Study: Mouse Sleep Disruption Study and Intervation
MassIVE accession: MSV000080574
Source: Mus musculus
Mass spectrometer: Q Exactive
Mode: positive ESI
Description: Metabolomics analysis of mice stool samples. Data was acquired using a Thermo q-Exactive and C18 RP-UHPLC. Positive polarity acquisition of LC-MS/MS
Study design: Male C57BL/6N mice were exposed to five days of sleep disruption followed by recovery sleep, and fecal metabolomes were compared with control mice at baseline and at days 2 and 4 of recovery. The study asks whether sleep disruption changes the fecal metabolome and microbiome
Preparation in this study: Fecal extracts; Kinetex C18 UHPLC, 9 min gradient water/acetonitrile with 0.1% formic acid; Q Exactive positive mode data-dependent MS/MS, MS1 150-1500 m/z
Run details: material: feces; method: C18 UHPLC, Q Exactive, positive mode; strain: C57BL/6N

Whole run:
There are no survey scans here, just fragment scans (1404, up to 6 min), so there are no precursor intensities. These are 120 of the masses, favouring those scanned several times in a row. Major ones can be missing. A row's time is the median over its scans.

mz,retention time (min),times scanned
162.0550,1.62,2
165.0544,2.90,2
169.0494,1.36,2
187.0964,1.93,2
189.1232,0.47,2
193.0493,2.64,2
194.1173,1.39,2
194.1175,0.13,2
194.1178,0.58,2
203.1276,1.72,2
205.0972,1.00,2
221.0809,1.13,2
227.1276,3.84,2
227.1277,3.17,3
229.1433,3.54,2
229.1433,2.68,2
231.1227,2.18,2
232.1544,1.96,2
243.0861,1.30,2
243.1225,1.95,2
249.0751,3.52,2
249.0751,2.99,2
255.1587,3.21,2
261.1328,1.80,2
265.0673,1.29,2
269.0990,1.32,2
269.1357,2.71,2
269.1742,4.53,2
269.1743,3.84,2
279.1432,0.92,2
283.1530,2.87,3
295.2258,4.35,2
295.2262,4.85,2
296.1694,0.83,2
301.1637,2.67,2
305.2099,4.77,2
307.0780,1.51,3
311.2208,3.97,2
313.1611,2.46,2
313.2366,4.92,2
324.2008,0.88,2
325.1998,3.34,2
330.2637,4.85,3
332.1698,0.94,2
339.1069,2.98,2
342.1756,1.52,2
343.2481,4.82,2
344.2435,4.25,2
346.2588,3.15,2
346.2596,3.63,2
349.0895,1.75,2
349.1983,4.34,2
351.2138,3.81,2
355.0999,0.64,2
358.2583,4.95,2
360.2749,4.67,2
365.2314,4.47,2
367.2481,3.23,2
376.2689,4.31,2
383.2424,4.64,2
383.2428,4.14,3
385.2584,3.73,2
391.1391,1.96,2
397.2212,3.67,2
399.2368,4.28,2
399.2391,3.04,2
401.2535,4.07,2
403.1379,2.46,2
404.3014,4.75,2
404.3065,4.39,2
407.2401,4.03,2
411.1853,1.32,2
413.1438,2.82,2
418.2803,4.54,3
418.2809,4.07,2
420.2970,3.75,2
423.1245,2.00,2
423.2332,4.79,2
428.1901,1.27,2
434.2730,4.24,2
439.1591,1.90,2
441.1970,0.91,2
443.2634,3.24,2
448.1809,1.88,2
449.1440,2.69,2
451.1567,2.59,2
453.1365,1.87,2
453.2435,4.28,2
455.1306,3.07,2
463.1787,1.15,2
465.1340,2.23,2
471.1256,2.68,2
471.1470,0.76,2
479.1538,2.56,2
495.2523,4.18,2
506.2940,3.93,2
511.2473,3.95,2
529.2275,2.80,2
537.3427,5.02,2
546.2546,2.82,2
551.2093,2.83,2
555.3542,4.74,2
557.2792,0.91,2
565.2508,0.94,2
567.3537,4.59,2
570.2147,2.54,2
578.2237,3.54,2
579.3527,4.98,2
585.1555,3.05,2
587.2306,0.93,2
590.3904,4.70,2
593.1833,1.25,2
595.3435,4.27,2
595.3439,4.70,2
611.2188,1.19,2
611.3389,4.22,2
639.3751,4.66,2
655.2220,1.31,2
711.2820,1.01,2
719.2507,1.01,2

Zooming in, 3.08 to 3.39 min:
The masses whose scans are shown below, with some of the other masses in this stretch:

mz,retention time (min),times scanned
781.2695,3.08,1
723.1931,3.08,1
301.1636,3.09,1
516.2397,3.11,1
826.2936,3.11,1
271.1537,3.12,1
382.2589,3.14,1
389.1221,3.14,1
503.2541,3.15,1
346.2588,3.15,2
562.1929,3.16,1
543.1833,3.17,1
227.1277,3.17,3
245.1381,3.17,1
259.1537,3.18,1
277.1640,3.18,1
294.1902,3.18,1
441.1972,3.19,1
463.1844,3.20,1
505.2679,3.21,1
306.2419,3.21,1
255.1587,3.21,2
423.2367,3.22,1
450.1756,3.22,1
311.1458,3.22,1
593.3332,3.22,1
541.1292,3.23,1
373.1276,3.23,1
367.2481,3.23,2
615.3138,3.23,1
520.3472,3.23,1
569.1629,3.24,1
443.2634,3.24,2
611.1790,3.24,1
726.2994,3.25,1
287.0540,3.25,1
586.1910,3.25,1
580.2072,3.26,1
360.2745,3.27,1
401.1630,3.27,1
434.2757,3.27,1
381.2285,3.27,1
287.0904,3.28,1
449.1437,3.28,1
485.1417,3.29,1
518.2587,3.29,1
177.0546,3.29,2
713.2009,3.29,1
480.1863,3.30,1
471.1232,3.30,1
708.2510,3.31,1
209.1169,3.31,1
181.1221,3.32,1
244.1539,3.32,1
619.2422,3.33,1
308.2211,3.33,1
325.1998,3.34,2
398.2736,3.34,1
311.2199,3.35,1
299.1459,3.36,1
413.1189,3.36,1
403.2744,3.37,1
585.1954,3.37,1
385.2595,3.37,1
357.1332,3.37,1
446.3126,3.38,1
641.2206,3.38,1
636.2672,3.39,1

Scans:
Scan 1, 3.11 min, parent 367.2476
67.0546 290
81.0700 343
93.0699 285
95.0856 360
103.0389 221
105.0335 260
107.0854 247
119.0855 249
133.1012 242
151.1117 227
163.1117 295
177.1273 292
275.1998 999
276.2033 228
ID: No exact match. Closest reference: FA 18:2;O3 ([M+H-H2O]+ 311.2217), shifted by +56.0262 (+C3H4O). That gives C21H35O5+. The scaffold is a hypothesis.
Peak formulas, by exact mass: 275.1998 = C18H27O2+ (loss of C3H8O3) | 177.1273 = C12H17O+ | 163.1117 = C11H15O+ | 151.1117 = C10H15O+ | 133.1012 = C10H13+ | 119.0855 = C9H11+ | 107.0854 = C8H11+ | 95.0856 = C7H11+ | 93.0699 = C7H9+ | 81.0700 = C6H9+ | 67.0546 = C5H7+

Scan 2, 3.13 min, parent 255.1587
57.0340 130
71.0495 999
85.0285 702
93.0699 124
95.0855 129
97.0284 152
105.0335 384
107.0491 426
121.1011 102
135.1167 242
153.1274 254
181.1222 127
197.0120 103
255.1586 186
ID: Composition C14H23O4+; not identified further.
Peak formulas, by exact mass: 255.1586 = C14H23O4+ precursor | 181.1222 = C11H17O2+ (loss of C3H6O2) | 153.1274 = C10H17O+ | 135.1167 = C10H15+ | 121.1011 = C9H13+ | 107.0491 = C7H7O+ | 105.0335 = C7H5O+ | 97.0284 = C5H5O2+ | 95.0855 = C7H11+ | 93.0699 = C7H9+ | 85.0285 = C4H5O2+ | 71.0495 = C4H7O+ | 57.0340 = C3H5O+

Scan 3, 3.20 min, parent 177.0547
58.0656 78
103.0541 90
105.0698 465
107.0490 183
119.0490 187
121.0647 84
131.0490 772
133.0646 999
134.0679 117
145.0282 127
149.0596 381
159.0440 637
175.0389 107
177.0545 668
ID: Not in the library, but it fragments like 6-Methylcoumarin (Cc1ccc2oc(=O)ccc2c1) offset by +15.9949 = +O. That gives C10H8O3 ([M+H]+). Treat the relationship as a lead only.
Peak formulas, by exact mass: 177.0545 = C10H9O3+ precursor | 159.0440 = C10H7O2+ (loss of H2O) | 149.0596 = C9H9O2+ (loss of CO) | 133.0646 = C9H9O+ (loss of CO2) | 131.0490 = C9H7O+ (loss of CH2O2) | 121.0647 = C8H9O+ (loss of C2O2) | 107.0490 = C7H7O+ (loss of C3H2O2) | 105.0698 = C8H9+ (loss of C2O3)

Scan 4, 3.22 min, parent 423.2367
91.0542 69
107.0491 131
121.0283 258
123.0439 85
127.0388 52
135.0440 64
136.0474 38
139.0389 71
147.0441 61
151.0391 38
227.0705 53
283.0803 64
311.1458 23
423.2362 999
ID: Candidate ion formulas, none certain: C23H35O7+, score 0.75. The first would be C23H34O7 as [M+H]+. Assuming C23H35O7+: assigned ions: 283.0803 C13H15O7+, 227.0705 C14H11O3+, 151.0391 C8H7O3+, 147.0441 C9H7O2+, 139.0389 C7H7O3+, 135.0440 C8H7O2+, 127.0388 C6H7O3+, 123.0439 C7H7O2+, 121.0283 C7H5O2+, 107.0491 C7H7O+, 91.0542 C7H7+. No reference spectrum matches.

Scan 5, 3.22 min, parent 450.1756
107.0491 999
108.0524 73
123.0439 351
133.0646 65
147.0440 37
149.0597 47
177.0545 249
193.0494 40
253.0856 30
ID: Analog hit: 2-(beta-D-Glucopyranosyloxy)benzyl (2E)-3-(3,4-dihydroxyphenyl)acrylate | O=C(C=Cc1ccc(O)c(O)c1)OCc1ccccc1OC1OC(CO)C(O)C(O)C1O | [M+NH4]+ | delta -15.9949 | -O. That gives C22H24O9 ([M+NH4]+). Likely change: one oxygen fewer (a deoxy form). The link is tentative.
Peak formulas, by exact mass: 253.0856 = C16H13O3+ | 193.0494 = C10H9O4+ | 177.0545 = C10H9O3+ | 149.0597 = C9H9O2+ | 147.0440 = C9H7O2+ | 133.0646 = C9H9O+ | 107.0491 = C7H7O+

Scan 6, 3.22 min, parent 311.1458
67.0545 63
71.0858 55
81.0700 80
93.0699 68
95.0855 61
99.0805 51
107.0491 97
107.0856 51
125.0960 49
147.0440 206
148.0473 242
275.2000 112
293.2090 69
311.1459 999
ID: Fragments with one fitting formula: 107.0856 C8H11+, 99.0805 C6H11O+, 95.0855 C7H11+, 93.0699 C7H9+, 81.0700 C6H9+, 71.0858 C5H11+, 67.0545 C5H7+. No formula scored well. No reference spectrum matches.

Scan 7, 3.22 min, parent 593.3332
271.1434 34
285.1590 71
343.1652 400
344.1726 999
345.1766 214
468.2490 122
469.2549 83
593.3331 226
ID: Likely formula C33H44N4O6 ([M+H]+, ion C33H45N4O6+). Class: Tetrapyrroles and derivatives.
Peak formulas, by exact mass: 593.3331 = C33H45N4O6+ precursor | 468.2490 = C26H34N3O5+ | 344.1726 = C19H24N2O4+• | 343.1652 = C19H23N2O4+ | 285.1590 = C17H21N2O2+
Structure candidates for C33H44N4O6 [M+H]+, most likely first: CCC1=C(C)C(Cc2[nH]c(C=C3N=C(CC4NC(=O)C(C)C4CC)C(C)=C3CCC(=O)O)c(CCC(=O)O)c2C)NC1=O (in silico): 16% | not listed: 84%

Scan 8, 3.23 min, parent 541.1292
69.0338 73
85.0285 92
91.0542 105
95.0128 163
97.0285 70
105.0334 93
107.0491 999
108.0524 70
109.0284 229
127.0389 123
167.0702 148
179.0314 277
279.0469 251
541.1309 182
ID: Fragments with one fitting formula: 95.0128 C5H3O2+, 91.0542 C7H7+, 85.0285 C4H5O2+, 69.0338 C4H5O+. No formula scored well. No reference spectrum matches.

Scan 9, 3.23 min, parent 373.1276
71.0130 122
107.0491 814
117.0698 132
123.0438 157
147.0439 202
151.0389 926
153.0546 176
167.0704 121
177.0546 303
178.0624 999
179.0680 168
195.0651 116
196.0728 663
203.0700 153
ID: Fragments with one fitting formula: 117.0698 C9H9+, 71.0130 C3H3O2+. No formula scored well. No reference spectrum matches.

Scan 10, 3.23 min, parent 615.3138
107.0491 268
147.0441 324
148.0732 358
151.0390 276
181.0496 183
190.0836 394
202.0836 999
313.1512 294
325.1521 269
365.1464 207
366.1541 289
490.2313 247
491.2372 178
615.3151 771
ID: Comes out with scan 7, and the two masses fit one molecule, C33H44N4O6, as [M+H]+ there and [M+Na]+ here. The ion is then C33H44N4NaO6+.
Peak formulas, by exact mass: 615.3151 = C33H44N4NaO6+ precursor | 491.2372 = C26H34N3NaO5+• | 202.0836 = C10H13NNaO2+ | 190.0836 = C9H13NNaO2+ | 181.0496 = C9H9O4+ | 151.0390 = C8H7O3+ | 148.0732 = C7H11NNaO+ | 147.0441 = C9H7O2+ | 107.0491 = C7H7O+

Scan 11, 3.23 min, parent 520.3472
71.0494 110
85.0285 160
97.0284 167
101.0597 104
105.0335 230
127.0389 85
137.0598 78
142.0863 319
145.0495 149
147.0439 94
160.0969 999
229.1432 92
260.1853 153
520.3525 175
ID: Candidate ion formulas, none certain: C26H50NO9+, score 0.88. The first would be C26H49NO9 as [M+H]+. Assuming C26H50NO9+: peaks explained: 260.1853 C13H26NO4+, 229.1432 C12H21O4+, 160.0969 C7H14NO3+, 147.0439 C9H7O2+, 145.0495 C6H9O4+, 142.0863 C7H12NO2+, 137.0598 C8H9O2+, 127.0389 C6H7O3+, 105.0335 C7H5O+, 101.0597 C5H9O2+, 97.0284 C5H5O2+, 85.0285 C4H5O2+, 71.0494 C4H7O+. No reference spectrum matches.

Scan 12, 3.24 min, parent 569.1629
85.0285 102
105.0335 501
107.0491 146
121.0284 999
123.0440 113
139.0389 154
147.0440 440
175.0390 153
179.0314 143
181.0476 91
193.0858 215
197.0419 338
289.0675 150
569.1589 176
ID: Best ion formula, uncertain: C29H29O12+. Another ion of the same compound would help confirm this.
Peak formulas, by exact mass: 569.1589 = C29H29O12+ precursor | 193.0858 = C11H13O3+ | 175.0390 = C10H7O3+ | 147.0440 = C9H7O2+ | 139.0389 = C7H7O3+ | 123.0440 = C7H7O2+ | 121.0284 = C7H5O2+ | 107.0491 = C7H7O+ | 105.0335 = C7H5O+ | 85.0285 = C4H5O2+

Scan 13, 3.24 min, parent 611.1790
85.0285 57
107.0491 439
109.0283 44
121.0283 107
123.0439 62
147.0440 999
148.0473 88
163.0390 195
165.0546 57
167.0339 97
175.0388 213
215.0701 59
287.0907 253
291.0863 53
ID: Fragments with one fitting formula: 85.0285 C4H5O2+. Candidate ion formulas, none certain: C24H35O18+, score 0.25. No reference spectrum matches.

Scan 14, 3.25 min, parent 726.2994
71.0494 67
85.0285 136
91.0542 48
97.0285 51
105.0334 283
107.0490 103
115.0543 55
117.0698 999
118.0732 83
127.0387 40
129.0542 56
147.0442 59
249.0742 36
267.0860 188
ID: Fragments with one fitting formula: 117.0698 C9H9+, 115.0543 C9H7+, 85.0285 C4H5O2+, 71.0494 C4H7O+. No formula scored well. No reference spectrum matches.

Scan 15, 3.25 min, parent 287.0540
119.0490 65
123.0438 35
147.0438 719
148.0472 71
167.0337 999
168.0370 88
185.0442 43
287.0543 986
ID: Composition C15H11O6+; not identified further. May be an in-source fragment.
Peak formulas, by exact mass: 287.0543 = C15H11O6+ precursor | 167.0337 = C8H7O4+ | 147.0438 = C9H7O2+ | 119.0490 = C8H7O+

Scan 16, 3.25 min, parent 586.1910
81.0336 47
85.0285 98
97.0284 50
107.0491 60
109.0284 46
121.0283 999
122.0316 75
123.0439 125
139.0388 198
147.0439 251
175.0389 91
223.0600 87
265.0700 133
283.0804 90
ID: Likely formula C29H28O12 ([M+NH4]+, ion C29H32NO12+).
Peak formulas, by exact mass: 283.0804 = C13H15O7+ | 265.0700 = C13H13O6+ | 223.0600 = C11H11O5+ | 175.0389 = C10H7O3+ | 147.0439 = C9H7O2+ | 139.0388 = C7H7O3+ | 123.0439 = C7H7O2+ | 121.0283 = C7H5O2+ | 109.0284 = C6H5O2+ | 107.0491 = C7H7O+ | 97.0284 = C5H5O2+ | 85.0285 = C4H5O2+ | 81.0336 = C5H5O+

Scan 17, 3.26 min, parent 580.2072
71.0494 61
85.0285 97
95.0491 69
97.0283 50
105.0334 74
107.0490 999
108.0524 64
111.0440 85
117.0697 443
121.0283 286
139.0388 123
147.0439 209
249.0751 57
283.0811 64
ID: Candidate ion formulas, none certain: C20H38NO18+, score 0.59. Assuming C20H38NO18+: assigned product ions: 283.0811 C13H15O7+, 249.0751 C13H13O5+, 147.0439 C9H7O2+, 139.0388 C7H7O3+, 121.0283 C7H5O2+, 117.0697 C9H9+, 111.0440 C6H7O2+, 107.0490 C7H7O+, 105.0334 C7H5O+, 97.0283 C5H5O2+, 95.0491 C6H7O+, 85.0285 C4H5O2+, 71.0494 C4H7O+. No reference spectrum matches.

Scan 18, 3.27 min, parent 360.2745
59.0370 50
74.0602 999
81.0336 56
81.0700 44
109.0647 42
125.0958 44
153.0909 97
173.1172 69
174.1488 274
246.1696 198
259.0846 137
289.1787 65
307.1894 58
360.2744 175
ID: Fragments with one fitting formula: 81.0336 C5H5O+, 74.0602 C3H8NO+. Candidate ion formulas, none certain: C19H38NO5+, score 0.48. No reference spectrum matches.

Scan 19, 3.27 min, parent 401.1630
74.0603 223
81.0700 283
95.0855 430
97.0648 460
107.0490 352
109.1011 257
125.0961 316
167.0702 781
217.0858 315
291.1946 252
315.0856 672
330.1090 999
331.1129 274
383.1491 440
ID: Fragments with one fitting formula: 109.1011 C8H13+, 95.0855 C7H11+, 81.0700 C6H9+, 74.0603 C3H8NO+. No formula scored well. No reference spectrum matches.

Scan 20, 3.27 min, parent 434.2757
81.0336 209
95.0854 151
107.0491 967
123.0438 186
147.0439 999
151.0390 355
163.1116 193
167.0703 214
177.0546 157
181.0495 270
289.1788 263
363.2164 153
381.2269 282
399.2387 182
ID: Losses from the precursor: H2O + NH3 to 399.2387. Fragments with one fitting formula: 95.0854 C7H11+, 81.0336 C5H5O+. No formula scored well. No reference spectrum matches.

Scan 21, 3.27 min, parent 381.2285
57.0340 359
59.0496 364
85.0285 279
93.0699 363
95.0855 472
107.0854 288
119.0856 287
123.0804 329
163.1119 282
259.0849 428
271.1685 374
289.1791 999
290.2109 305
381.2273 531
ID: Fragments with one fitting formula: 163.1119 C11H15O+, 119.0856 C9H11+, 107.0854 C8H11+, 95.0855 C7H11+, 93.0699 C7H9+, 85.0285 C4H5O2+, 59.0496 C3H7O+, 57.0340 C3H5O+. No formula scored well. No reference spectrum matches.

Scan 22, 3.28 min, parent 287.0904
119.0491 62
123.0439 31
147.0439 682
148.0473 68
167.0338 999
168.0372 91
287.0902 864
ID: C16H14O5, seen as [M+H]+. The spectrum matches Sakuranetin, COc1cc(O)c2c(c1)OC(c1ccc(O)cc1)CC2=O (MSI level 2). A positional isomer or stereoisomer could give the same spectrum.
Peak formulas, by exact mass: 287.0902 = C16H15O5+ precursor | 167.0338 = C8H7O4+ | 147.0439 = C9H7O2+ | 123.0439 = C7H7O2+ | 119.0491 = C8H7O+

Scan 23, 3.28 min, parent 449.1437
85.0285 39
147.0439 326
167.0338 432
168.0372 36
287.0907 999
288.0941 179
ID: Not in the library, but it fragments like naringenin-7-O-glucoside (O=C1CC(c2ccc(O)cc2)Oc2cc(OC3OC(CO)C(O)C(O)C3O)cc(O)c21) offset by +14.0157 = +CH2. So [M+H]+ of C22H24O10. Reads as one more CH2 (methylated form or homolog).
Peak formulas, by exact mass: 287.0907 = C16H15O5+ | 167.0338 = C8H7O4+ | 147.0439 = C9H7O2+ | 85.0285 = C4H5O2+

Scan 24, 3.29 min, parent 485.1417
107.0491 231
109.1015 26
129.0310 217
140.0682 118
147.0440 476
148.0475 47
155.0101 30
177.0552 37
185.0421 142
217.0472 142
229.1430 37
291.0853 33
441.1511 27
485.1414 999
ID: Likely formula C23H26O10 ([M+Na]+, ion C23H26NaO10+).
Peak formulas, by exact mass: 485.1414 = C23H26NaO10+ precursor | 441.1511 = C22H26NaO8+ (loss of CO2) | 229.1430 = C12H21O4+ | 217.0472 = C10H10NaO4+ | 185.0421 = C6H10NaO5+ | 177.0552 = C10H9O3+ | 147.0440 = C9H7O2+ | 129.0310 = C7H6NaO+ | 109.1015 = C8H13+ | 107.0491 = C7H7O+
Structure candidates for C23H26O10 [M+Na]+, most likely first: Populoside c, COc1cc(C=CC(=O)OCc2ccccc2OC2OC(CO)C(O)C(O)C2O)ccc1O: 10% | not listed: 90%

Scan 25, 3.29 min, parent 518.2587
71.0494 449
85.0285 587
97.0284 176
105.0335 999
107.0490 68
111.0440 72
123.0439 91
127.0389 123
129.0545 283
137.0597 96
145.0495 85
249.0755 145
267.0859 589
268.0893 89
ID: Likely formula C24H36O11 ([M+NH4]+, ion C24H40NO11+).
Peak formulas, by exact mass: 267.0859 = C13H15O6+ | 249.0755 = C13H13O5+ | 145.0495 = C6H9O4+ | 137.0597 = C8H9O2+ | 129.0545 = C6H9O3+ | 127.0389 = C6H7O3+ | 123.0439 = C7H7O2+ | 111.0440 = C6H7O2+ | 107.0490 = C7H7O+ | 105.0335 = C7H5O+ | 97.0284 = C5H5O2+ | 85.0285 = C4H5O2+ | 71.0494 = C4H7O+

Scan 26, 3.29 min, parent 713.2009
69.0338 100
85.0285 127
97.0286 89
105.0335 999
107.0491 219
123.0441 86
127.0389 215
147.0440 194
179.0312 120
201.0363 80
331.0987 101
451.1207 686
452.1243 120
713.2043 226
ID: Likely formula C33H38O16 ([M+Na]+, ion C33H38NaO16+). Another ion of the same compound would help confirm this.
Peak formulas, by exact mass: 713.2043 = C33H38NaO16+ precursor | 451.1207 = C19H24NaO11+ | 331.0987 = C12H20NaO9+ | 201.0363 = C6H10NaO6+ | 179.0312 = C7H8NaO4+ | 147.0440 = C9H7O2+ | 127.0389 = C6H7O3+ | 123.0441 = C7H7O2+ | 107.0491 = C7H7O+ | 105.0335 = C7H5O+ | 97.0286 = C5H5O2+ | 85.0285 = C4H5O2+ | 69.0338 = C4H5O+

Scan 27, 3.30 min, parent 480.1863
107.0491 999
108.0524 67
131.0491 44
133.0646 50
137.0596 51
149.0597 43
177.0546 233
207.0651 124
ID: Appears at about the same time as scan 24, and together they fit one molecule, C23H26O10, as [M+Na]+ there and [M+NH4]+ here. Tentatively Populoside c, COc1cc(C=CC(=O)OCc2ccccc2OC2OC(CO)C(O)C(O)C2O)ccc1O or a related isomer (C23H26O10, [M+NH4]+).
Peak formulas, by exact mass: 207.0651 = C11H11O4+ | 177.0546 = C10H9O3+ | 149.0597 = C9H9O2+ | 137.0596 = C8H9O2+ | 133.0646 = C9H9O+ | 131.0491 = C9H7O+ | 107.0491 = C7H7O+
Structure candidates for C23H26O10 [M+NH4]+, most likely first: Populoside c, COc1cc(C=CC(=O)OCc2ccccc2OC2OC(CO)C(O)C(O)C2O)ccc1O: 18% | not listed: 82%

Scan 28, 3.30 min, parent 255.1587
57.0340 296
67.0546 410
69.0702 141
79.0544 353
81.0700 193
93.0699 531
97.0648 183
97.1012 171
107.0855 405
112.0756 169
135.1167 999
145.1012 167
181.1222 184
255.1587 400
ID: Likely formula C14H22O4 ([M+H]+, ion C14H23O4+).
Peak formulas, by exact mass: 255.1587 = C14H23O4+ precursor | 181.1222 = C11H17O2+ (loss of C3H6O2) | 145.1012 = C11H13+ | 135.1167 = C10H15+ | 107.0855 = C8H11+ | 97.1012 = C7H13+ | 97.0648 = C6H9O+ | 93.0699 = C7H9+ | 81.0700 = C6H9+ | 79.0544 = C6H7+ | 69.0702 = C5H9+ | 67.0546 = C5H7+ | 57.0340 = C3H5O+

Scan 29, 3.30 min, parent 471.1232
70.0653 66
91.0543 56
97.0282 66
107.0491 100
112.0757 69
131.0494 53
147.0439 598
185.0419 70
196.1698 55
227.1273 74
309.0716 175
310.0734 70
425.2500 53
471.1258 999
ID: Losses from the precursor: C6H10O5 to 309.0716. Fragments with one fitting formula: 91.0543 C7H7+, 70.0653 C4H8N+. No formula scored well. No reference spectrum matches.

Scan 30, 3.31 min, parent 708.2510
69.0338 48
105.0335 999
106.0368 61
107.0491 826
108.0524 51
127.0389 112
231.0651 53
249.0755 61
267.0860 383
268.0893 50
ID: Likely formula C33H38O16 ([M+NH4]+, ion C33H42NO16+). Class: Organooxygen compounds.
Peak formulas, by exact mass: 267.0860 = C13H15O6+ | 249.0755 = C13H13O5+ | 231.0651 = C13H11O4+ | 127.0389 = C6H7O3+ | 107.0491 = C7H7O+ | 105.0335 = C7H5O+ | 69.0338 = C4H5O+

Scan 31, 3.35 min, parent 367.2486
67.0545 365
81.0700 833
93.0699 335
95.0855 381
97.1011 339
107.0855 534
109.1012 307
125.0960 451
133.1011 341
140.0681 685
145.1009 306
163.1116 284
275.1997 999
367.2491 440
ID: Composition C21H35O5+; not identified further.
Peak formulas, by exact mass: 367.2491 = C21H35O5+ precursor | 275.1997 = C18H27O2+ (loss of C3H8O3) | 163.1116 = C11H15O+ | 145.1009 = C11H13+ | 133.1011 = C10H13+ | 125.0960 = C8H13O+ | 109.1012 = C8H13+ | 107.0855 = C8H11+ | 97.1011 = C7H13+ | 95.0855 = C7H11+ | 93.0699 = C7H9+ | 81.0700 = C6H9+ | 67.0545 = C5H7+

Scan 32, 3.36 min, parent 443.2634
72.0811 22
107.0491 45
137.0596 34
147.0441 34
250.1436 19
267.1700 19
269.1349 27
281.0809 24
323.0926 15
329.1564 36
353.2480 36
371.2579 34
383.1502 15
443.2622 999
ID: Fragments with one fitting formula: 72.0811 C4H10N+. No formula scored well. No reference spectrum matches.

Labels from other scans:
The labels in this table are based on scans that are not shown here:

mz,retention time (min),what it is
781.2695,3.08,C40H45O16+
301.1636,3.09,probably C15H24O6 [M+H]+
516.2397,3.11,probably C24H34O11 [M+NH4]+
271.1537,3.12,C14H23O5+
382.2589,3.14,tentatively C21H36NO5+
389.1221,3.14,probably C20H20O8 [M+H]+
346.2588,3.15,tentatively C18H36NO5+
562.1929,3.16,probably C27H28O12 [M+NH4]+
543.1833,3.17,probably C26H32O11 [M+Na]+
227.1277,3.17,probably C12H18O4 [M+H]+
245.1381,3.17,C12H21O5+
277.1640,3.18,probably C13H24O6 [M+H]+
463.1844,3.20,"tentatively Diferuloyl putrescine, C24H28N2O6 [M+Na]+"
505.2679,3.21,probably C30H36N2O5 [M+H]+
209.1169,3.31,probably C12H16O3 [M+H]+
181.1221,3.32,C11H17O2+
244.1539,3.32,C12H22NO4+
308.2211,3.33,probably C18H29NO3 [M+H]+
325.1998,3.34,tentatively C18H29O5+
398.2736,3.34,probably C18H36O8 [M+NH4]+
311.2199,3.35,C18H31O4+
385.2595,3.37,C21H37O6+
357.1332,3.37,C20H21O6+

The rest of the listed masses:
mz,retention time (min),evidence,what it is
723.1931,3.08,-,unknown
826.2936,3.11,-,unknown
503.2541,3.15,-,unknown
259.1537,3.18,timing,probably [M+H-H2O]+ of the molecule that gives 277.1640 (C13H24O6)
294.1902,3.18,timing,probably [M+NH4]+ of the molecule that gives 277.1640 (C13H24O6)
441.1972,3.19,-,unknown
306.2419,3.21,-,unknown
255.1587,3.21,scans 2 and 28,probably C14H22O4 [M+H]+
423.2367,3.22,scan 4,unknown
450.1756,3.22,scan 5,probably C22H24O9 [M+NH4]+
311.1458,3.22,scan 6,unknown
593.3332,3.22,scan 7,probably C33H44N4O6 [M+H]+
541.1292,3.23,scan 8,unknown
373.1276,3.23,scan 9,unknown
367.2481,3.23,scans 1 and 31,C21H35O5+
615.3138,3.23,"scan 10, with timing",probably [M+Na]+ of the molecule that gives 593.3332 (C33H44N4O6)
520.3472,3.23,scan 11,unknown
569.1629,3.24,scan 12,tentatively C29H29O12+
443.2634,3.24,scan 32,unknown
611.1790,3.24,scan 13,unknown
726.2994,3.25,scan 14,unknown
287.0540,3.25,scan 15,C15H11O6+
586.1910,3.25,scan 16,probably C29H28O12 [M+NH4]+
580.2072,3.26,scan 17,unknown
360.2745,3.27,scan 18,unknown
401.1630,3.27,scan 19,unknown
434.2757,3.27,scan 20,unknown
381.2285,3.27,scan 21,unknown
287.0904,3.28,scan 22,"putatively Sakuranetin, C16H14O5 [M+H]+"
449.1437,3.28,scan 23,probably C22H24O10 [M+H]+
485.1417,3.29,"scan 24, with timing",probably [M+Na]+ of the molecule that gives 480.1863 (tentatively Populoside c or an isomer)
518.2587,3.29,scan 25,probably C24H36O11 [M+NH4]+
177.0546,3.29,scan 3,probably C10H8O3 [M+H]+
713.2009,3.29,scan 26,probably C33H38O16 [M+Na]+
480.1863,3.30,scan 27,"tentatively Populoside c or an isomer, C23H26O10 [M+NH4]+"
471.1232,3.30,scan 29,unknown
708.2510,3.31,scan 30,probably C33H38O16 [M+NH4]+
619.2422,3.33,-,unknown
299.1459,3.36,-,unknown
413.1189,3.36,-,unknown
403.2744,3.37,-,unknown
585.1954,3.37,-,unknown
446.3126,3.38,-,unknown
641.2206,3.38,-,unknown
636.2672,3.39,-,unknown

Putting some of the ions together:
- At 3.18 min, 3 masses probably come from one molecule, C13H24O6: 277.1640 [M+H]+, 294.1902 [M+NH4]+ and 259.1537 [M+H-H2O]+.
- At 3.22 min, 2 masses probably come from one molecule, C33H44N4O6: 593.3332 [M+H]+ and 615.3138 [M+Na]+.
- At 3.30 min, 2 masses probably come from one molecule, tentatively Populoside c or an isomer (C23H26O10): 480.1863 [M+NH4]+ and 485.1417 [M+Na]+.